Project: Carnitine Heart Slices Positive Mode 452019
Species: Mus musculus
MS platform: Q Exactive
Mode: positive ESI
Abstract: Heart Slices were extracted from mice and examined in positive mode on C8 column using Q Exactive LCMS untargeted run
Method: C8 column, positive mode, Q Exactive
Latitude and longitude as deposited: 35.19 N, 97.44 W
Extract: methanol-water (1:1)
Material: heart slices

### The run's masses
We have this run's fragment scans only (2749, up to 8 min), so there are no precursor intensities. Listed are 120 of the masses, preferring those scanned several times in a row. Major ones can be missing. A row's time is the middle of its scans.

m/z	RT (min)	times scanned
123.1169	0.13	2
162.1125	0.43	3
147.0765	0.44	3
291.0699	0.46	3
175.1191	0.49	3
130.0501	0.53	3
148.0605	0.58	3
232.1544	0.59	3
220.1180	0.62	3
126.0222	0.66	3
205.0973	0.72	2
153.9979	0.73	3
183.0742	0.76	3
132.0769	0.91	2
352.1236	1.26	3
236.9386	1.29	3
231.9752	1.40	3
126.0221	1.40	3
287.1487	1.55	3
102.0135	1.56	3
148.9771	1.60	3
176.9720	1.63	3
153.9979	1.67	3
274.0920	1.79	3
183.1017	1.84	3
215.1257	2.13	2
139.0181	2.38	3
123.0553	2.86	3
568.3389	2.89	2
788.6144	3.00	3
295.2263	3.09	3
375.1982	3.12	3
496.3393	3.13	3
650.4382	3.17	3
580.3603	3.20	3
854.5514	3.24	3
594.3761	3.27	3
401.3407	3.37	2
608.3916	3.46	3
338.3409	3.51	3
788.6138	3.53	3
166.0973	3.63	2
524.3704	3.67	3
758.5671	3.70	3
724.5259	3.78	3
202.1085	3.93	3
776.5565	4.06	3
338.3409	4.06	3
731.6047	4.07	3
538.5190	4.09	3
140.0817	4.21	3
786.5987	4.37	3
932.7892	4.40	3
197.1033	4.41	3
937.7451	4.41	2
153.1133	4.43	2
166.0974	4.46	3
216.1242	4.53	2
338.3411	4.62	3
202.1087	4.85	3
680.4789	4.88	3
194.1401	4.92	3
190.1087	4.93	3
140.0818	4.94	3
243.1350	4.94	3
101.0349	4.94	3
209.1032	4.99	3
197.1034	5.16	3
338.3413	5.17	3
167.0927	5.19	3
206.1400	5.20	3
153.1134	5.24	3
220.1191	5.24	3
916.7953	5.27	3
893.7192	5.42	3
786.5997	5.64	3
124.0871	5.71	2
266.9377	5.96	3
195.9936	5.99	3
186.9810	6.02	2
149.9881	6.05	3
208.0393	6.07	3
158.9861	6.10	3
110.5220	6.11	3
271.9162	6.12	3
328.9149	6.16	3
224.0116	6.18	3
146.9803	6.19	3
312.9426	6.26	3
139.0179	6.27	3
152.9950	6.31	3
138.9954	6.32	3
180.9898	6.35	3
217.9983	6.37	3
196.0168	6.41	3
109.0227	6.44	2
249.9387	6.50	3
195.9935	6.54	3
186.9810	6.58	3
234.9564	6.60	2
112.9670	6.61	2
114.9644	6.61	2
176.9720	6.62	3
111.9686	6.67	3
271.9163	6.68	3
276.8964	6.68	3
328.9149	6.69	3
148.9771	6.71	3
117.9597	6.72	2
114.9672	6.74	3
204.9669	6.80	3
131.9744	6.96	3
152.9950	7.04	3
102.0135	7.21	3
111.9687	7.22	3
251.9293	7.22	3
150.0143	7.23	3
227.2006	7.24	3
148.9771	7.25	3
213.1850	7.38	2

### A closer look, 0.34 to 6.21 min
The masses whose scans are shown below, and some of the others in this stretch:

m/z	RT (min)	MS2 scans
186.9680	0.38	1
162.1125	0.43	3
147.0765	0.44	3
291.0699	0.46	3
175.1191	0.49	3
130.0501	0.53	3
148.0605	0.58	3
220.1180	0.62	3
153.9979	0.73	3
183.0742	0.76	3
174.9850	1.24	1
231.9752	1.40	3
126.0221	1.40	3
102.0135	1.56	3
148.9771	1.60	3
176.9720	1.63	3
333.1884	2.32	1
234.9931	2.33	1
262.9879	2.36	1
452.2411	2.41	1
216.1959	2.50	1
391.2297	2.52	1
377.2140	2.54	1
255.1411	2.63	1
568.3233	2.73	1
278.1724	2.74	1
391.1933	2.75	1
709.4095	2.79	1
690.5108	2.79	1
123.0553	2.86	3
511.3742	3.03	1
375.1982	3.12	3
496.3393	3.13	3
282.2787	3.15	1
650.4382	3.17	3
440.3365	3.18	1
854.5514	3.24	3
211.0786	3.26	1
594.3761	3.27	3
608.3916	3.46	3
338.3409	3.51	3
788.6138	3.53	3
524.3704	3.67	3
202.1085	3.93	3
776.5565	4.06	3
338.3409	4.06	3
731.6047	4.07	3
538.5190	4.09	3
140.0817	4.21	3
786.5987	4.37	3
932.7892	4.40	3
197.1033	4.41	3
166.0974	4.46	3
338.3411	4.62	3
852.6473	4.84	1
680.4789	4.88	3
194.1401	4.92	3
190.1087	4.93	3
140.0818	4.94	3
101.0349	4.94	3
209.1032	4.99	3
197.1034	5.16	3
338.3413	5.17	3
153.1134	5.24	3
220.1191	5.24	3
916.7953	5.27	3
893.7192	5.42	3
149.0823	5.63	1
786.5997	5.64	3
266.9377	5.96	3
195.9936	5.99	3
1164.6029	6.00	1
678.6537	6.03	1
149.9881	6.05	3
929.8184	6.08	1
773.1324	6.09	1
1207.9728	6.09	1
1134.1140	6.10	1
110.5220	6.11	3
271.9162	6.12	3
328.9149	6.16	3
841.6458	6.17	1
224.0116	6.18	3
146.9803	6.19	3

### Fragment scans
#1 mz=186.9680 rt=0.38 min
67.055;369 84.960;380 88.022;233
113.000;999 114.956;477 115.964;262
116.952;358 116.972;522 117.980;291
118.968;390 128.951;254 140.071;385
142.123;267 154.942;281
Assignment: Reads as inorganic or metal-containing ion. Confidence 0.80.

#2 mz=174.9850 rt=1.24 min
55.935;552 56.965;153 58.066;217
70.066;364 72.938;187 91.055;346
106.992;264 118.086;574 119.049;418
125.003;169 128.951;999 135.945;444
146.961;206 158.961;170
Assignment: No confident match or formula.

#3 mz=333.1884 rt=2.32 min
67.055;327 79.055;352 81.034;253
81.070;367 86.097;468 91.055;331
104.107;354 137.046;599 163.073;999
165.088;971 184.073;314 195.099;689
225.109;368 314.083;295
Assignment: By mass alone: 104.107 C5H14NO+, 91.055 C7H7+, 86.097 C5H12N+, 81.070 C6H9+, 81.034 C5H5O+, 79.055 C6H7+, 67.055 C5H7+. Possible markers: 104.107 (choline), 91.055 (benzyl or tropylium).

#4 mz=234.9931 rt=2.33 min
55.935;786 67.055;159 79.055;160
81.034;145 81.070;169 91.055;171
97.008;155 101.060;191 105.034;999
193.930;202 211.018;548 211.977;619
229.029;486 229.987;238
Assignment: By mass alone: 81.034 C5H5O+, 79.055 C6H7+, 67.055 C5H7+.

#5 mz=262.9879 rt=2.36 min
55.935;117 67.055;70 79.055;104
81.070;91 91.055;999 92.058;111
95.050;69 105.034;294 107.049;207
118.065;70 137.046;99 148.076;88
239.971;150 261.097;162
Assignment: By mass alone: 95.050 C6H7O+, 79.055 C6H7+.

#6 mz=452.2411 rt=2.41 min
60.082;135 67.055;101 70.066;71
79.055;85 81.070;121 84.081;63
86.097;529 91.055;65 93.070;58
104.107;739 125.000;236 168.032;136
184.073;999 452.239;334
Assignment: C20H39NO8P+; most likely C20H38NO8P as [M+H]+. No structure assigned. Confidence 0.82. Class: Glycerophospholipids.
Peaks: 452.239 = C20H39NO8P+ (precursor); 184.073 = C5H15NO4P+; 125.000 = C2H6O4P+; 104.107 = C5H14NO+; 93.070 = C7H9+; 91.055 = C7H7+; 86.097 = C5H12N+; 84.081 = C5H10N+; 81.070 = C6H9+; 79.055 = C6H7+; 70.066 = C4H8N+; 67.055 = C5H7+; 60.082 = C3H10N+

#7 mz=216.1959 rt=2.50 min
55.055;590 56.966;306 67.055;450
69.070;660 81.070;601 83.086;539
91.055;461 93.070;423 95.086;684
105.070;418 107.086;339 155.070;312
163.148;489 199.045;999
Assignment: The ion is C12H26NO2+. Confidence 1.00.
Peaks: 163.148 = C12H19+; 107.086 = C8H11+; 105.070 = C8H9+; 95.086 = C7H11+; 93.070 = C7H9+; 91.055 = C7H7+; 83.086 = C6H11+; 81.070 = C6H9+; 69.070 = C5H9+; 67.055 = C5H7+; 55.055 = C4H7+

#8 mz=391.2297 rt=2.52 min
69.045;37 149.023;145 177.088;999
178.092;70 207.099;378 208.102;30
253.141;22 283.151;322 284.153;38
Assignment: [M+H]+ of C15H30N6O6, probably Hexa(methoxymethyl)melamine, COCN(COC)c1nc(N(COC)COC)nc(N(COC)COC)n1. Confidence 0.77. Class: Organonitrogen compounds.
Peaks: 149.023 = C8H5O3+
Candidates for C15H30N6O6 [M+H]+, with the chance of each: 77% Hexa(methoxymethyl)melamine, COCN(COC)c1nc(N(COC)COC)nc(N(COC)COC)n1; 23% other

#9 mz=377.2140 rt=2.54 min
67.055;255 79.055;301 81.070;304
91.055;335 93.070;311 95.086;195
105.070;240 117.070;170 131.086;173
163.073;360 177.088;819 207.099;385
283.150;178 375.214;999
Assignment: By mass alone: 131.086 C10H11+, 117.070 C9H9+, 105.070 C8H9+, 95.086 C7H11+, 93.070 C7H9+, 91.055 C7H7+, 81.070 C6H9+, 79.055 C6H7+, 67.055 C5H7+. Possible markers: 91.055 (benzyl or tropylium).

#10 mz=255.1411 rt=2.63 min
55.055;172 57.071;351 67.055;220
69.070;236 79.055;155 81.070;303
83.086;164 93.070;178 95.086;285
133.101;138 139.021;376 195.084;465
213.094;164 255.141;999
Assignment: Ion formula probably C14H23O2S+. Confidence 0.88.
Peaks: 255.141 = C14H23O2S+ (precursor); 213.094 = C11H17O2S+; 195.084 = C11H15OS+; 139.021 = C7H7OS+; 133.101 = C10H13+; 95.086 = C7H11+; 93.070 = C7H9+; 83.086 = C6H11+; 81.070 = C6H9+; 79.055 = C6H7+; 69.070 = C5H9+; 67.055 = C5H7+; 57.071 = C4H9+; 55.055 = C4H7+

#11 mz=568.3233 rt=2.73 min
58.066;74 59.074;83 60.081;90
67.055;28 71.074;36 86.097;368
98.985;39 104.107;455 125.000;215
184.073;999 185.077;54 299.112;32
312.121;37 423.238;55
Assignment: A weak lead: PC 18:1;O2, C26H50NO10P, [M+H]+. Confidence 0.66.
Peaks: 423.238 = C23H35O7+; 184.073 = C5H15NO4P+; 125.000 = C2H6O4P+; 104.107 = C5H14NO+; 86.097 = C5H12N+; 60.081 = C3H10N+; 58.066 = C3H8N+

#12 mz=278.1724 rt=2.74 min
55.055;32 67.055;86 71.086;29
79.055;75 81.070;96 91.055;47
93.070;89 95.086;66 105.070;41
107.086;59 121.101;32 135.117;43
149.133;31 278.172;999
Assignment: Ion formula probably C14H25NNaO3+. Another ion of the same compound would help confirm this. Confidence 0.86.
Peaks: 278.172 = C14H25NNaO3+ (precursor); 149.133 = C11H17+; 135.117 = C10H15+; 121.101 = C9H13+; 107.086 = C8H11+; 105.070 = C8H9+; 95.086 = C7H11+; 93.070 = C7H9+; 91.055 = C7H7+; 81.070 = C6H9+; 79.055 = C6H7+; 71.086 = C5H11+; 67.055 = C5H7+; 55.055 = C4H7+

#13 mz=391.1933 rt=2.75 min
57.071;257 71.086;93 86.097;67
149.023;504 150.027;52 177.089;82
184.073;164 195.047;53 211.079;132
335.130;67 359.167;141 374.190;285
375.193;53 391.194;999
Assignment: By mass alone: 86.097 C5H12N+, 71.086 C5H11+, 57.071 C4H9+.

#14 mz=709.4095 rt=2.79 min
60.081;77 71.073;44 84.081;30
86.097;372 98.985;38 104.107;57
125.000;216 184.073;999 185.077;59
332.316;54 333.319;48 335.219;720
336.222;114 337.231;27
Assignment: By mass alone: 104.107 C5H14NO+, 86.097 C5H12N+, 60.081 C3H10N+.

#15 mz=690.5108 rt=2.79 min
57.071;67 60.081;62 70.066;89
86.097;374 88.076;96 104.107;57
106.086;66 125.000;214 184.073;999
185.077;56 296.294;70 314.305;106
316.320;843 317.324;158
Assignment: By mass alone: 106.086 C4H12NO2+, 104.107 C5H14NO+, 88.076 C4H10NO+, 86.097 C5H12N+, 70.066 C4H8N+, 60.081 C3H10N+, 57.071 C4H9+.

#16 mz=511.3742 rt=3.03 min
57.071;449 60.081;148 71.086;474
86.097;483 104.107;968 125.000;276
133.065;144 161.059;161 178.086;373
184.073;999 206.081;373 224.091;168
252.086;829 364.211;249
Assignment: By mass alone: 104.107 C5H14NO+, 86.097 C5H12N+, 71.086 C5H11+, 60.081 C3H10N+, 57.071 C4H9+. Possible markers: 104.107 (choline).

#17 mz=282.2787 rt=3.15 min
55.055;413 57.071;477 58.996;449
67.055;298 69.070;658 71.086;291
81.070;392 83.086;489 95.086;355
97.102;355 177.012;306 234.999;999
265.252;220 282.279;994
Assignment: The ion is C18H36NO+. May be an in-source fragment. Confidence 0.98.
Peaks: 282.279 = C18H36NO+ (precursor); 97.102 = C7H13+; 95.086 = C7H11+; 83.086 = C6H11+; 81.070 = C6H9+; 71.086 = C5H11+; 69.070 = C5H9+; 67.055 = C5H7+; 57.071 = C4H9+; 55.055 = C4H7+

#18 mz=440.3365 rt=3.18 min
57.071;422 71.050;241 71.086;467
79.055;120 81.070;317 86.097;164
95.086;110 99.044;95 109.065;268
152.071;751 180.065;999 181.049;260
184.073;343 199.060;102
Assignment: By mass alone: 109.065 C7H9O+, 99.044 C5H7O2+, 95.086 C7H11+, 86.097 C5H12N+, 81.070 C6H9+, 79.055 C6H7+, 71.086 C5H11+, 71.050 C4H7O+, 57.071 C4H9+.

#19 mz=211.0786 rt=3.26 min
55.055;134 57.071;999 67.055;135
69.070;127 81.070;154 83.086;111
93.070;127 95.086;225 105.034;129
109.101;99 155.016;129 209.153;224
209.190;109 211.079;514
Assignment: Ion formula probably C11H15O2S+. This spectrum alone may not be enough to confirm it. Confidence 0.83.
Peaks: 211.079 = C11H15O2S+ (precursor); 155.016 = C7H7O2S+; 109.101 = C8H13+; 105.034 = C7H5O+; 95.086 = C7H11+; 93.070 = C7H9+; 83.086 = C6H11+; 81.070 = C6H9+; 69.070 = C5H9+; 67.055 = C5H7+; 57.071 = C4H9+; 55.055 = C4H7+

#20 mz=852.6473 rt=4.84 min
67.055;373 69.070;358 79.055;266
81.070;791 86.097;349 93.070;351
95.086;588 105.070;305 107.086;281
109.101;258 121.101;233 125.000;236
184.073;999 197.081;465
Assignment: Ion formula probably C49H91NO8P+. This spectrum alone may not be enough to confirm it. Confidence 0.52.
Peaks: 197.081 = C10H13O4+; 184.073 = C5H15NO4P+; 125.000 = C2H6O4P+; 121.101 = C9H13+; 109.101 = C8H13+; 107.086 = C8H11+; 105.070 = C8H9+; 95.086 = C7H11+; 93.070 = C7H9+; 86.097 = C5H12N+; 81.070 = C6H9+; 79.055 = C6H7+; 69.070 = C5H9+; 67.055 = C5H7+

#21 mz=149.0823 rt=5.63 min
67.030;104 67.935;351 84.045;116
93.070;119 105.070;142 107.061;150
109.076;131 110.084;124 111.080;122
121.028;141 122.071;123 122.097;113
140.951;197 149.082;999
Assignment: Ion formula probably C7H9N4+. A better scan would help confirm this.

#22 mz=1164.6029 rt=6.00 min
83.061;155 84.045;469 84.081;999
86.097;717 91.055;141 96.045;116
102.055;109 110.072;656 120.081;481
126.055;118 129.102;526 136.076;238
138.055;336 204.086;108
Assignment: By mass alone: 129.102 C6H13N2O+, 120.081 C8H10N+, 110.072 C5H8N3+, 102.055 C4H8NO2+, 96.045 C5H6NO+, 91.055 C7H7+, 86.097 C5H12N+, 84.081 C5H10N+, 84.045 C4H6NO+, 83.061 C4H7N2+. Possible markers: 120.081 (phenylalanine immonium), 110.072 (histidine immonium), 84.081 (lysine or pipecolate immonium).

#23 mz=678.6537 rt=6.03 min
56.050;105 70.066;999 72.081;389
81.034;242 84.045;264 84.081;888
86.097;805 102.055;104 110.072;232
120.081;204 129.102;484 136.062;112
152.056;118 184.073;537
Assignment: Tentative formulas, best first: C47H84NO+ 0.77. By mass alone: 120.081 C8H10N+, 86.097 C5H12N+, 84.081 C5H10N+, 84.045 C4H6NO+, 81.034 C5H5O+, 72.081 C4H10N+, 70.066 C4H8N+, 56.050 C3H6N+. Possible markers: 120.081 (phenylalanine immonium), 84.081 (lysine or pipecolate immonium), 84.045 (glutamate or glutamine fragment).

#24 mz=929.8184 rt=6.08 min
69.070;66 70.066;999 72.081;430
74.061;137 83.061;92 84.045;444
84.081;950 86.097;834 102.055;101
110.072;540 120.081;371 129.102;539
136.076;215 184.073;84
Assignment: By mass alone: 129.102 C6H13N2O+, 120.081 C8H10N+, 110.072 C5H8N3+, 102.055 C4H8NO2+, 86.097 C5H12N+, 84.081 C5H10N+, 84.045 C4H6NO+, 83.061 C4H7N2+, 74.061 C3H8NO+, 72.081 C4H10N+, 70.066 C4H8N+, 69.070 C5H9+. Possible markers: 120.081 (phenylalanine immonium), 110.072 (histidine immonium), 84.081 (lysine or pipecolate immonium).

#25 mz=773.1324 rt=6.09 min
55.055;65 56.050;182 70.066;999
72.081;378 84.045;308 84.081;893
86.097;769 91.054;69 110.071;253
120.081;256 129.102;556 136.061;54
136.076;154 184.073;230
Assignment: By mass alone: 129.102 C6H13N2O+, 120.081 C8H10N+, 110.071 C5H8N3+, 91.054 C7H7+, 86.097 C5H12N+, 84.081 C5H10N+, 84.045 C4H6NO+, 72.081 C4H10N+, 70.066 C4H8N+, 56.050 C3H6N+, 55.055 C4H7+. Possible markers: 120.081 (phenylalanine immonium), 110.071 (histidine immonium), 84.081 (lysine or pipecolate immonium).

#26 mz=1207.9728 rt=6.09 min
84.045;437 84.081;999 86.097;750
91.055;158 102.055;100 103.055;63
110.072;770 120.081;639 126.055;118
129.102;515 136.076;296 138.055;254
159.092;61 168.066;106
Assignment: By mass alone: 159.092 C10H11N2+, 129.102 C6H13N2O+, 126.055 C6H8NO2+, 120.081 C8H10N+, 110.072 C5H8N3+, 103.055 C8H7+, 102.055 C4H8NO2+, 91.055 C7H7+, 86.097 C5H12N+, 84.081 C5H10N+, 84.045 C4H6NO+. Possible markers: 120.081 (phenylalanine immonium), 110.072 (histidine immonium), 91.055 (benzyl or tropylium).

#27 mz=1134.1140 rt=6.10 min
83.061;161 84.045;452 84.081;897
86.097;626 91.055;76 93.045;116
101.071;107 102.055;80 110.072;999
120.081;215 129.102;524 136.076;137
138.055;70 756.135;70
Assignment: By mass alone: 138.055 C7H8NO2+, 136.076 C8H10NO+, 129.102 C6H13N2O+, 120.081 C8H10N+, 110.072 C5H8N3+, 102.055 C4H8NO2+, 101.071 C4H9N2O+, 93.045 C5H5N2+, 91.055 C7H7+, 86.097 C5H12N+, 84.081 C5H10N+, 84.045 C4H6NO+, 83.061 C4H7N2+. Possible markers: 120.081 (phenylalanine immonium), 110.072 (histidine immonium), 86.097 (leucine or isoleucine immonium).

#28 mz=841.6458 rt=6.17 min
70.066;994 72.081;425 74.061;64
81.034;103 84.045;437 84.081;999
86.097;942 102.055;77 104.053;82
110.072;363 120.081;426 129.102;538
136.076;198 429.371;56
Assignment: By mass alone: 136.076 C8H10NO+, 129.102 C6H13N2O+, 120.081 C8H10N+, 110.072 C5H8N3+, 102.055 C4H8NO2+, 86.097 C5H12N+, 84.081 C5H10N+, 84.045 C4H6NO+, 81.034 C5H5O+, 74.061 C3H8NO+, 72.081 C4H10N+, 70.066 C4H8N+. Possible markers: 136.076 (tyrosine immonium), 120.081 (phenylalanine immonium), 110.072 (histidine immonium).

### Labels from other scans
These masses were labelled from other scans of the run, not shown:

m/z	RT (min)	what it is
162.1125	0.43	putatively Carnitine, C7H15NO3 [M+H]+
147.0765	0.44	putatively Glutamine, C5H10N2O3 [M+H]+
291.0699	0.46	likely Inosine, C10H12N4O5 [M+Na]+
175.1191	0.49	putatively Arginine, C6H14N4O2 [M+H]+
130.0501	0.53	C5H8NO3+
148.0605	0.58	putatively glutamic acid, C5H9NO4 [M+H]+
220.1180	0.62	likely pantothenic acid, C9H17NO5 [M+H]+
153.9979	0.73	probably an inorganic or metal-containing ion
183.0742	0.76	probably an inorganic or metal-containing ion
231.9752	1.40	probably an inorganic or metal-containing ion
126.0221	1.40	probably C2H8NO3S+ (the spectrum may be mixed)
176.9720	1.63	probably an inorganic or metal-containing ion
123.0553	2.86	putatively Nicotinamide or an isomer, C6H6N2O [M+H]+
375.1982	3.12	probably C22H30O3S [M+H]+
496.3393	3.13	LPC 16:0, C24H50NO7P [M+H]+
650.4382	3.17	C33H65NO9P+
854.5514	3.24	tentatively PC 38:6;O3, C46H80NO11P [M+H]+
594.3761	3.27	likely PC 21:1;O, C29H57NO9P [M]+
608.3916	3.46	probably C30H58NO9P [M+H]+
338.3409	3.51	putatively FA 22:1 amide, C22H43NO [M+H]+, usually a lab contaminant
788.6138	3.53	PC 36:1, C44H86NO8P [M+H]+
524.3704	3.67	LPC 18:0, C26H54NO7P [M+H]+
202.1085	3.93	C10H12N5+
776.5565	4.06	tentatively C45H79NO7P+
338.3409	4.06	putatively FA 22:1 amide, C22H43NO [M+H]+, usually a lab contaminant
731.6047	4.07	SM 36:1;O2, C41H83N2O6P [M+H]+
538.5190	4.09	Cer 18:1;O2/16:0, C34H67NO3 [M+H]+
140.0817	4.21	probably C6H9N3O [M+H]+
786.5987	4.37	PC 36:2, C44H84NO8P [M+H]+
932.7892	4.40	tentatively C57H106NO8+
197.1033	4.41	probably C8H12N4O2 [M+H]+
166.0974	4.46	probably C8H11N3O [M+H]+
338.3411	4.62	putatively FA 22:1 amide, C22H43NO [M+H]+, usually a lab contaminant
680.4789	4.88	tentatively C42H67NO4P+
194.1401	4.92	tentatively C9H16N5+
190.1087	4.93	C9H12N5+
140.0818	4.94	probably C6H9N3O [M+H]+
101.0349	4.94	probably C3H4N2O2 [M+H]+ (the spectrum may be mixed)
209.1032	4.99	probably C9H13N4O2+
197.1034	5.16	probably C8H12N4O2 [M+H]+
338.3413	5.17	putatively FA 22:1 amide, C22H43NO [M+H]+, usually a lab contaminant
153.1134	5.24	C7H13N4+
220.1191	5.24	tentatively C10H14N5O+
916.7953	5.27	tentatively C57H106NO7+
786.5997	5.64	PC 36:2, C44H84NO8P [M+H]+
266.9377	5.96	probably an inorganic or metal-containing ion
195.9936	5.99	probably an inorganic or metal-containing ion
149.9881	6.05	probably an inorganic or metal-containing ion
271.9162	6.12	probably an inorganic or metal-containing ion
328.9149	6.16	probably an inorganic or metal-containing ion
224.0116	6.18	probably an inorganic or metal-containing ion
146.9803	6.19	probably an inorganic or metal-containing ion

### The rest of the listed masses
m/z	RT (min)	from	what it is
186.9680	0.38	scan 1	probably an inorganic or metal-containing ion
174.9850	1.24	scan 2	unassigned
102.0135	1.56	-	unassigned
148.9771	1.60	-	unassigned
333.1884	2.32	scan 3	unassigned
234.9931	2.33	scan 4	unassigned
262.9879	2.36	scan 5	unassigned
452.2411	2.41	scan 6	probably C20H38NO8P [M+H]+
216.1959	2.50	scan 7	C12H26NO2+
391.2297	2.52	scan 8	likely Hexa(methoxymethyl)melamine, C15H30N6O6 [M+H]+, usually a lab contaminant
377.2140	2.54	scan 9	unassigned
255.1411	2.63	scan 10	tentatively C14H23O2S+
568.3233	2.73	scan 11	tentatively PC 18:1;O2, C26H50NO10P [M+H]+
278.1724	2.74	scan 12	tentatively C14H25NNaO3+
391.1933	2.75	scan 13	unassigned
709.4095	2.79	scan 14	unassigned
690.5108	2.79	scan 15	unassigned
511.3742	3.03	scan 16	unassigned
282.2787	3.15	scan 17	C18H36NO+
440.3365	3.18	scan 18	unassigned
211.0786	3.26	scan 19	tentatively C11H15O2S+
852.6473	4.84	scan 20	tentatively C49H91NO8P+
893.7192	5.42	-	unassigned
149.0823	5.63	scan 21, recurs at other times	tentatively C7H9N4+ (perhaps background, or a peak's tail)
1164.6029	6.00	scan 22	unassigned
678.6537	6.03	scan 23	unassigned
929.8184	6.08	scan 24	unassigned
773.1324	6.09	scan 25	unassigned
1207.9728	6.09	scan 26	unassigned
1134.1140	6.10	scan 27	unassigned
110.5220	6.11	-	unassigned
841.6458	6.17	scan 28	unassigned